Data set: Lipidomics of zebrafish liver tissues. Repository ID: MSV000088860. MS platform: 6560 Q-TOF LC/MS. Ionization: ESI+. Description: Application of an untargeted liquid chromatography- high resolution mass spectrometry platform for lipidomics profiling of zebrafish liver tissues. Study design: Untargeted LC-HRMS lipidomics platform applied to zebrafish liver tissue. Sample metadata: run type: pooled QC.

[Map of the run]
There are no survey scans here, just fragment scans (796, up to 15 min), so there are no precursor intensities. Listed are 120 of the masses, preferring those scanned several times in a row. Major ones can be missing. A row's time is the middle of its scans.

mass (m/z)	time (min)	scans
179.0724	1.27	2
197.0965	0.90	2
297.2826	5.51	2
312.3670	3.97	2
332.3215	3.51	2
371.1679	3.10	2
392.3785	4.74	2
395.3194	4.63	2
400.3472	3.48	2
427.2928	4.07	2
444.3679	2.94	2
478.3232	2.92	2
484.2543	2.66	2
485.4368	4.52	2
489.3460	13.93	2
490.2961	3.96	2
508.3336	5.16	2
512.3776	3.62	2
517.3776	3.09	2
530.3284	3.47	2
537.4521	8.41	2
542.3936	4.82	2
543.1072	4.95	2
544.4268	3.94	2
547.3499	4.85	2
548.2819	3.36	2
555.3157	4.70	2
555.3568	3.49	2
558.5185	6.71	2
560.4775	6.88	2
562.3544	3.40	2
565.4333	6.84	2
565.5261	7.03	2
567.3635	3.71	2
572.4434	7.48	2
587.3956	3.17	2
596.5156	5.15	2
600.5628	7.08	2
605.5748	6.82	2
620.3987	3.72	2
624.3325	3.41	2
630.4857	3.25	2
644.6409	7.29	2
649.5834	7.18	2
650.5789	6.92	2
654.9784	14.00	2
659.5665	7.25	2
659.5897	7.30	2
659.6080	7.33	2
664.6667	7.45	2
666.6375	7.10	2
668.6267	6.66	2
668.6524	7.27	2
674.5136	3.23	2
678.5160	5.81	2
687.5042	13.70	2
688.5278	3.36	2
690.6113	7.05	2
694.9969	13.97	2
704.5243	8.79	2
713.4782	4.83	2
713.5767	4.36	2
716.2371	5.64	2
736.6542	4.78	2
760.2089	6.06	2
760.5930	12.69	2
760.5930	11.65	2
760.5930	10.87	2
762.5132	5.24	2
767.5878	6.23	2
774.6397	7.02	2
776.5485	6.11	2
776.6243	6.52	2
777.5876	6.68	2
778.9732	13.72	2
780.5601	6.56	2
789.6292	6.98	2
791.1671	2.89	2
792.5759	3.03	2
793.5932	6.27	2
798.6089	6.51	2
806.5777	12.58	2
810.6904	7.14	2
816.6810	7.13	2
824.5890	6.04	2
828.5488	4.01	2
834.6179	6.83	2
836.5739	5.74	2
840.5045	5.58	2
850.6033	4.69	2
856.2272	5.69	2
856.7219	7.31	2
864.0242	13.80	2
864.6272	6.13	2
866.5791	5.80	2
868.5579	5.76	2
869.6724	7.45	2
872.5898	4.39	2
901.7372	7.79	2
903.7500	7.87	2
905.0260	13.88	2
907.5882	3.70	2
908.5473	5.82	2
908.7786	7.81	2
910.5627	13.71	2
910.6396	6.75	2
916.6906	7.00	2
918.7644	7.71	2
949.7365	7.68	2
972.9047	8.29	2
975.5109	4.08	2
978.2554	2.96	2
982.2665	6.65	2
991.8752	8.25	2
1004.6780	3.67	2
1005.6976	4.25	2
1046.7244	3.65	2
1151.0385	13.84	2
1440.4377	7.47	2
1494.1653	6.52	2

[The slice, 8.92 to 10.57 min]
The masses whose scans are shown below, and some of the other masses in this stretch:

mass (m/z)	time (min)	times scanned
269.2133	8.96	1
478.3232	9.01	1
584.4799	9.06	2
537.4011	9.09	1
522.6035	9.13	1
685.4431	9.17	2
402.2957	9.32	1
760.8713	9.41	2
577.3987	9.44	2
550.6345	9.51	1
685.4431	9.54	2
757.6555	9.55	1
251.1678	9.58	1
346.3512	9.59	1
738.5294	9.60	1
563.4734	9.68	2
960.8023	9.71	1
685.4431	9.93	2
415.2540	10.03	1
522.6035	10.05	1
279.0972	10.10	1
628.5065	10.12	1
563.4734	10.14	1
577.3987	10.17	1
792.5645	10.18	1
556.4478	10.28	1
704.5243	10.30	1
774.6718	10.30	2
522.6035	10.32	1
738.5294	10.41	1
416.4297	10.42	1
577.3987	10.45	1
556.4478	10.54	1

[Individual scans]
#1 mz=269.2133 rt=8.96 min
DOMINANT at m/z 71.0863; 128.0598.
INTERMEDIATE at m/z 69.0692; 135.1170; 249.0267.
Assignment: Fragments with one fitting formula: 135.1170 C10H15+, 71.0863 C5H11+, 69.0692 C5H9+.

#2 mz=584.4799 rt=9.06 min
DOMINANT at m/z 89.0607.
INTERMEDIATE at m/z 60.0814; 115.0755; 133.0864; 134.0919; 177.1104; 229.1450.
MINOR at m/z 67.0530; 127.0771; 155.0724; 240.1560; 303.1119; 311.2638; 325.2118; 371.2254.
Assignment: Tentative composition C30H66NO9+. A better scan would help confirm this. Confidence 0.71.
Annotated peaks:
- 229.1450 C15H19NO+•
- 133.0864 C6H13O3+
- 115.0755 C6H11O2+
- 89.0607 C4H9O2+

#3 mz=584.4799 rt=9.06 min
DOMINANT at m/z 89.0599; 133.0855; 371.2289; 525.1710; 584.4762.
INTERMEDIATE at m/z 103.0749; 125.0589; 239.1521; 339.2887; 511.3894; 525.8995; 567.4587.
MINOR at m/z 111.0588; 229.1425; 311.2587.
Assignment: Tentative composition C30H66NO9+. A better scan would help confirm this. Confidence 0.71.
Annotated peaks:
- 584.4762 C30H66NO9+ precursor
- 371.2289 C16H35O9+
- 311.2587 C19H35O3+
- 239.1521 C13H21NO3+•
- 133.0855 C6H13O3+
- 125.0589 C7H9O2+
- 103.0749 C5H11O2+
- 89.0599 C4H9O2+

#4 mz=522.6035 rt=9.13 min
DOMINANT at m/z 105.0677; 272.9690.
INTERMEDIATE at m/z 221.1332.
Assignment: Tentative composition C36H76N+.

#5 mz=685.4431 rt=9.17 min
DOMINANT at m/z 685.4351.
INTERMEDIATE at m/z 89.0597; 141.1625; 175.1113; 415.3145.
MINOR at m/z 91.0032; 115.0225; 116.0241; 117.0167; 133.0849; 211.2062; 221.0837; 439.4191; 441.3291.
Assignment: [M+Na]+ of C42H63O4P; a weak lead is Tris(2,4-di-tert-butylphenyl)phosphate, CC(C)(C)c1ccc(OP(=O)(Oc2ccc(C(C)(C)C)cc2C(C)(C)C)Oc2ccc(C(C)(C)C)cc2C(C)(C)C)c(C(C)(C)C)c1 or something close to it. Another ion of the same compound would help confirm this. Confidence 0.64.
Annotated peaks:
- 685.4351 C42H63NaO4P+ precursor
- 211.2062 C14H27O+
- 175.1113 C12H15O+
- 141.1625 C10H21+
- 116.0241 C6H5NaO+•

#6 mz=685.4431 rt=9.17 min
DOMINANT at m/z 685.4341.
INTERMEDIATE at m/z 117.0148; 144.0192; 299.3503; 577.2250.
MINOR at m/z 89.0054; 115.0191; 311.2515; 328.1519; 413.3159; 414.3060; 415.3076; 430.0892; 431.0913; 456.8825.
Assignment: Composition C42H63NaO4P+; not identified further. Another ion of the same compound would help confirm this.

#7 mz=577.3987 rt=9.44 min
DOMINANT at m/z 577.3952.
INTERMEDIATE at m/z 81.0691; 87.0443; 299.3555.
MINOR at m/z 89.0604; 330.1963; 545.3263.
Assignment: Tentative composition C28H58NaO10+. Another ion of the same compound would help confirm this.

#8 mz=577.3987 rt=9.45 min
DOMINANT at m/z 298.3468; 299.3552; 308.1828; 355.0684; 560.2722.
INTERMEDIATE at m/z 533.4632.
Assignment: Tentative composition C28H58NaO10+. Another ion of the same compound would help confirm this.

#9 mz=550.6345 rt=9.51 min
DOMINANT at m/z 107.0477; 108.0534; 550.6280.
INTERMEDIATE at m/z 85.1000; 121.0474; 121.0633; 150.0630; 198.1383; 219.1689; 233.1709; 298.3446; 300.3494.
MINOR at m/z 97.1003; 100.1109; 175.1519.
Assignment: Tentative composition C38H80N+. A better scan would help confirm this. Some main peaks are unassigned, so the spectrum may be mixed.

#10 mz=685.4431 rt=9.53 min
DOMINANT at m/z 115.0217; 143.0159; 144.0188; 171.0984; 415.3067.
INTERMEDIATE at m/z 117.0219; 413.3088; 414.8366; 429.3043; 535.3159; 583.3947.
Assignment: Tentative composition C42H63NaO4P+. Another ion of the same compound would help confirm this.

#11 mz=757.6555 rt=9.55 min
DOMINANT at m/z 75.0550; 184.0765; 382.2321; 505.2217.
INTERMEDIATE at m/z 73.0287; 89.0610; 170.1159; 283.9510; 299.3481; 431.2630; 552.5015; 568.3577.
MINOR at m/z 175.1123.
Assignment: Fragments with one fitting formula: 75.0550 C2H7N2O+, 73.0287 C3H5O2+.

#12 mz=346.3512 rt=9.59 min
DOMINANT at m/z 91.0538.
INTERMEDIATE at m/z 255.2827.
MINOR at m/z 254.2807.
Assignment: Composition C24H44N+; not identified further. Confidence 1.00.
Ranked candidates:
- 39% benzyl-dimethyl-pentadecylazanium, CCCCCCCCCCCCCCC[N+](C)(C)Cc1ccccc1 as [M]+
- 10% N-benzylheptadecan-1-amine, CCCCCCCCCCCCCCCCCNCc1ccccc1 as [M+H]+
- 3% N-benzyl-N-methylhexadecan-1-amine, CCCCCCCCCCCCCCCCN(C)Cc1ccccc1 as [M+H]+
- 48% something else
Annotated peaks:
- 91.0538 C7H7+

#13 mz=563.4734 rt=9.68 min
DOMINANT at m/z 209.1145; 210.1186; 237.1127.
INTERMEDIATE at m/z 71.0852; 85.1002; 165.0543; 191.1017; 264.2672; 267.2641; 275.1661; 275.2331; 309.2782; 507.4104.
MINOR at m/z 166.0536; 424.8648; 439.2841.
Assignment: Fragments with one fitting formula: 85.1002 C6H13+, 71.0852 C5H11+.

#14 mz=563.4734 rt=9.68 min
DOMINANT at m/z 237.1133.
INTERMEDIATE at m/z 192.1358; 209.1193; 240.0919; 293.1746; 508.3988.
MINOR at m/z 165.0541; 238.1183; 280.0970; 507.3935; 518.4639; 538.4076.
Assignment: Tentative composition C35H63O5+. Confidence 0.52.
Annotated peaks:
- 293.1746 C17H25O4+
- 237.1133 C13H17O4+
- 165.0541 C9H9O3+

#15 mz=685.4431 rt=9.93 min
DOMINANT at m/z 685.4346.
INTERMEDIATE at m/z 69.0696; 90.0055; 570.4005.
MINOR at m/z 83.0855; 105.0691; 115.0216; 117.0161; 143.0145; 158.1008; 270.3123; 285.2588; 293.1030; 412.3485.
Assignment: Tentative composition C42H63NaO4P+. Another ion of the same compound would help confirm this.

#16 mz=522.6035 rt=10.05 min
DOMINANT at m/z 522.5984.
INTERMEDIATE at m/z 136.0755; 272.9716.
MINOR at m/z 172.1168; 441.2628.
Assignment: Tentative composition C36H76N+.

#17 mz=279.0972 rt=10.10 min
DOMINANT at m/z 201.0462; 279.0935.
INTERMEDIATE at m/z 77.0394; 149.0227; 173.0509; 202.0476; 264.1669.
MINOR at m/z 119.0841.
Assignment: [M+H]+ of C18H15OP; best candidate, uncertain: Triphenylphosphine oxide, O=P(c1ccccc1)(c1ccccc1)c1ccccc1. Confidence 0.69. Likely class: Benzene and substituted derivatives.
Ranked candidates for C18H15OP [M+H]+:
- 69% Triphenylphosphine oxide, O=P(c1ccccc1)(c1ccccc1)c1ccccc1
- 31% something else
Annotated peaks:
- 279.0935 C18H16OP+ precursor
- 201.0462 C12H10OP+

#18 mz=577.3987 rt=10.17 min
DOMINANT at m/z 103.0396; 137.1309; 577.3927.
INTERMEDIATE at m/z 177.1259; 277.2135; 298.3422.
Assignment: Tentative composition C28H58NaO10+. Another ion of the same compound would help confirm this. Confidence 0.57.
Annotated peaks:
- 577.3927 C28H58NaO10+ precursor
- 103.0396 C4H7O3+

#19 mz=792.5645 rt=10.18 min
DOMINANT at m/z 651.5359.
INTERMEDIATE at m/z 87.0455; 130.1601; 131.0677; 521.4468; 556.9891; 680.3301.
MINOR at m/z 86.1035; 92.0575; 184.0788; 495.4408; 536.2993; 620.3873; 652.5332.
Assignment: [M+H]+ of PE 40:6, C45H78NO8P (rule-based lipid annotation).
Annotated peaks:
- 651.5359 C43H71O4+
- 495.4408 C31H59O4+

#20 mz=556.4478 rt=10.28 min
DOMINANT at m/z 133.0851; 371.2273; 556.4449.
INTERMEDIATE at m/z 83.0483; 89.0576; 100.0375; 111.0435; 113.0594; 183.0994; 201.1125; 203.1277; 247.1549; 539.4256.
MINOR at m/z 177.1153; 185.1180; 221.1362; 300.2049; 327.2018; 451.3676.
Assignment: [M+NH4]+ of C28H58O9; probably Octaethylene glycol monododecyl ether, CCCCCCCCCCCCOCCOCCOCCOCCOCCOCCOCCOCCO or a near isomer. Confidence 0.72.
Annotated peaks:
- 556.4449 C28H62NO9+ precursor
- 371.2273 C16H35O9+
- 247.1549 C12H23O5+
- 203.1277 C10H19O4+
- 201.1125 C10H17O4+
- 185.1180 C10H17O3+
- 133.0851 C6H13O3+
- 113.0594 C6H9O2+
- 111.0435 C6H7O2+
- 83.0483 C5H7O+

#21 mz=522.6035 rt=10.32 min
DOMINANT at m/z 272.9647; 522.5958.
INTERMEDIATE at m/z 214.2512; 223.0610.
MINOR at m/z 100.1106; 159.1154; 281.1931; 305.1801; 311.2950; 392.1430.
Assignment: Tentative composition C36H76N+. A better scan would help confirm this.

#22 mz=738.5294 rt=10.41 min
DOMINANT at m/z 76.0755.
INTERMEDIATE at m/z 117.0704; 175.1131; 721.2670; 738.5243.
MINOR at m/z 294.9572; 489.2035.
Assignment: Fragments with one fitting formula: 117.0704 C9H9+, 76.0755 C3H10NO+.

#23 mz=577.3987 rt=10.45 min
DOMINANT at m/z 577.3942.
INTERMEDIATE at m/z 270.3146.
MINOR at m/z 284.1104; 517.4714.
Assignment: Tentative composition C28H58NaO10+. Another ion of the same compound would help confirm this.

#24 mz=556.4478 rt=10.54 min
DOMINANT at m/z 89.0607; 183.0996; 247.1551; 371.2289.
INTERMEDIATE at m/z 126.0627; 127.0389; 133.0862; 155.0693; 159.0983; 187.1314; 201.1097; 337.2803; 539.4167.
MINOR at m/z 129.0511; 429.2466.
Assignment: [M+NH4]+ of C28H58O9; probably Octaethylene glycol monododecyl ether, CCCCCCCCCCCCOCCOCCOCCOCCOCCOCCOCCOCCO or a near isomer. Confidence 0.72.
Annotated peaks:
- 539.4167 C28H59O9+
- 371.2289 C16H35O9+
- 247.1551 C12H23O5+
- 187.1314 C10H19O3+
- 155.0693 C8H11O3+
- 133.0862 C6H13O3+
- 127.0389 C6H7O3+
- 89.0607 C4H9O2+

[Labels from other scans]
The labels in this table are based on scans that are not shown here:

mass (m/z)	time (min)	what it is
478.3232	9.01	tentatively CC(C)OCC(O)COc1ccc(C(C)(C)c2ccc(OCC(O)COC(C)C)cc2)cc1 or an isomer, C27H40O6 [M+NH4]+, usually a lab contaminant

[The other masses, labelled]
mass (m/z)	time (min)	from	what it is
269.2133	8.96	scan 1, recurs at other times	unlabelled (perhaps background, or a peak's tail)
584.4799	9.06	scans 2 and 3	tentatively C30H66NO9+
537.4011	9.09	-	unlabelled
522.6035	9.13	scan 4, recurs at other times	tentatively C36H76N+ (perhaps background, or a peak's tail)
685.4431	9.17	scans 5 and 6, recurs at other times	tentatively Tris(2,4-di-tert-butylphenyl)phosphate or an isomer, C42H63O4P [M+Na]+, usually a lab contaminant (perhaps background, or a peak's tail)
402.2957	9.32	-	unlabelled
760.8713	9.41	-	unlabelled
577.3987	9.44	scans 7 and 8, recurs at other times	tentatively C28H58NaO10+ (perhaps background, or a peak's tail)
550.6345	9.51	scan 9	tentatively C38H80N+ (the spectrum may be mixed)
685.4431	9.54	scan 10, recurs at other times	tentatively C42H63NaO4P+ (perhaps background, or a peak's tail)
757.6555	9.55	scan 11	unlabelled
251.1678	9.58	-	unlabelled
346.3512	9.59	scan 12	C24H44N+
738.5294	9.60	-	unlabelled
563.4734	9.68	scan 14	tentatively C35H63O5+
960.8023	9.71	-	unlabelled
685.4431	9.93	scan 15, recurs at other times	tentatively C42H63NaO4P+ (perhaps background, or a peak's tail)
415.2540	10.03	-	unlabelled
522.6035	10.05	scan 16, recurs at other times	tentatively C36H76N+ (perhaps background, or a peak's tail)
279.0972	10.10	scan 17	tentatively Triphenylphosphine oxide, C18H15OP [M+H]+, usually a lab contaminant
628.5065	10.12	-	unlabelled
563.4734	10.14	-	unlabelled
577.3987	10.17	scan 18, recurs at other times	tentatively C28H58NaO10+ (perhaps background, or a peak's tail)
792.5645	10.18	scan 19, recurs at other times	PE 40:6, C45H78NO8P [M+H]+ (perhaps background, or a peak's tail)
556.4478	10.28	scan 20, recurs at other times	likely Octaethylene glycol monododecyl ether or an isomer, C28H58O9 [M+NH4]+, usually a lab contaminant (perhaps background, or a peak's tail)
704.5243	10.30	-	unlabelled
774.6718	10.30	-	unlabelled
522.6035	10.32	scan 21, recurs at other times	tentatively C36H76N+ (perhaps background, or a peak's tail)
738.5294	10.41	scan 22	unlabelled
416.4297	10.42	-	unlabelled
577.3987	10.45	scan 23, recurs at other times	tentatively C28H58NaO10+ (perhaps background, or a peak's tail)
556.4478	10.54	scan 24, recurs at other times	likely Octaethylene glycol monododecyl ether or an isomer, C28H58O9 [M+NH4]+, usually a lab contaminant (perhaps background, or a peak's tail)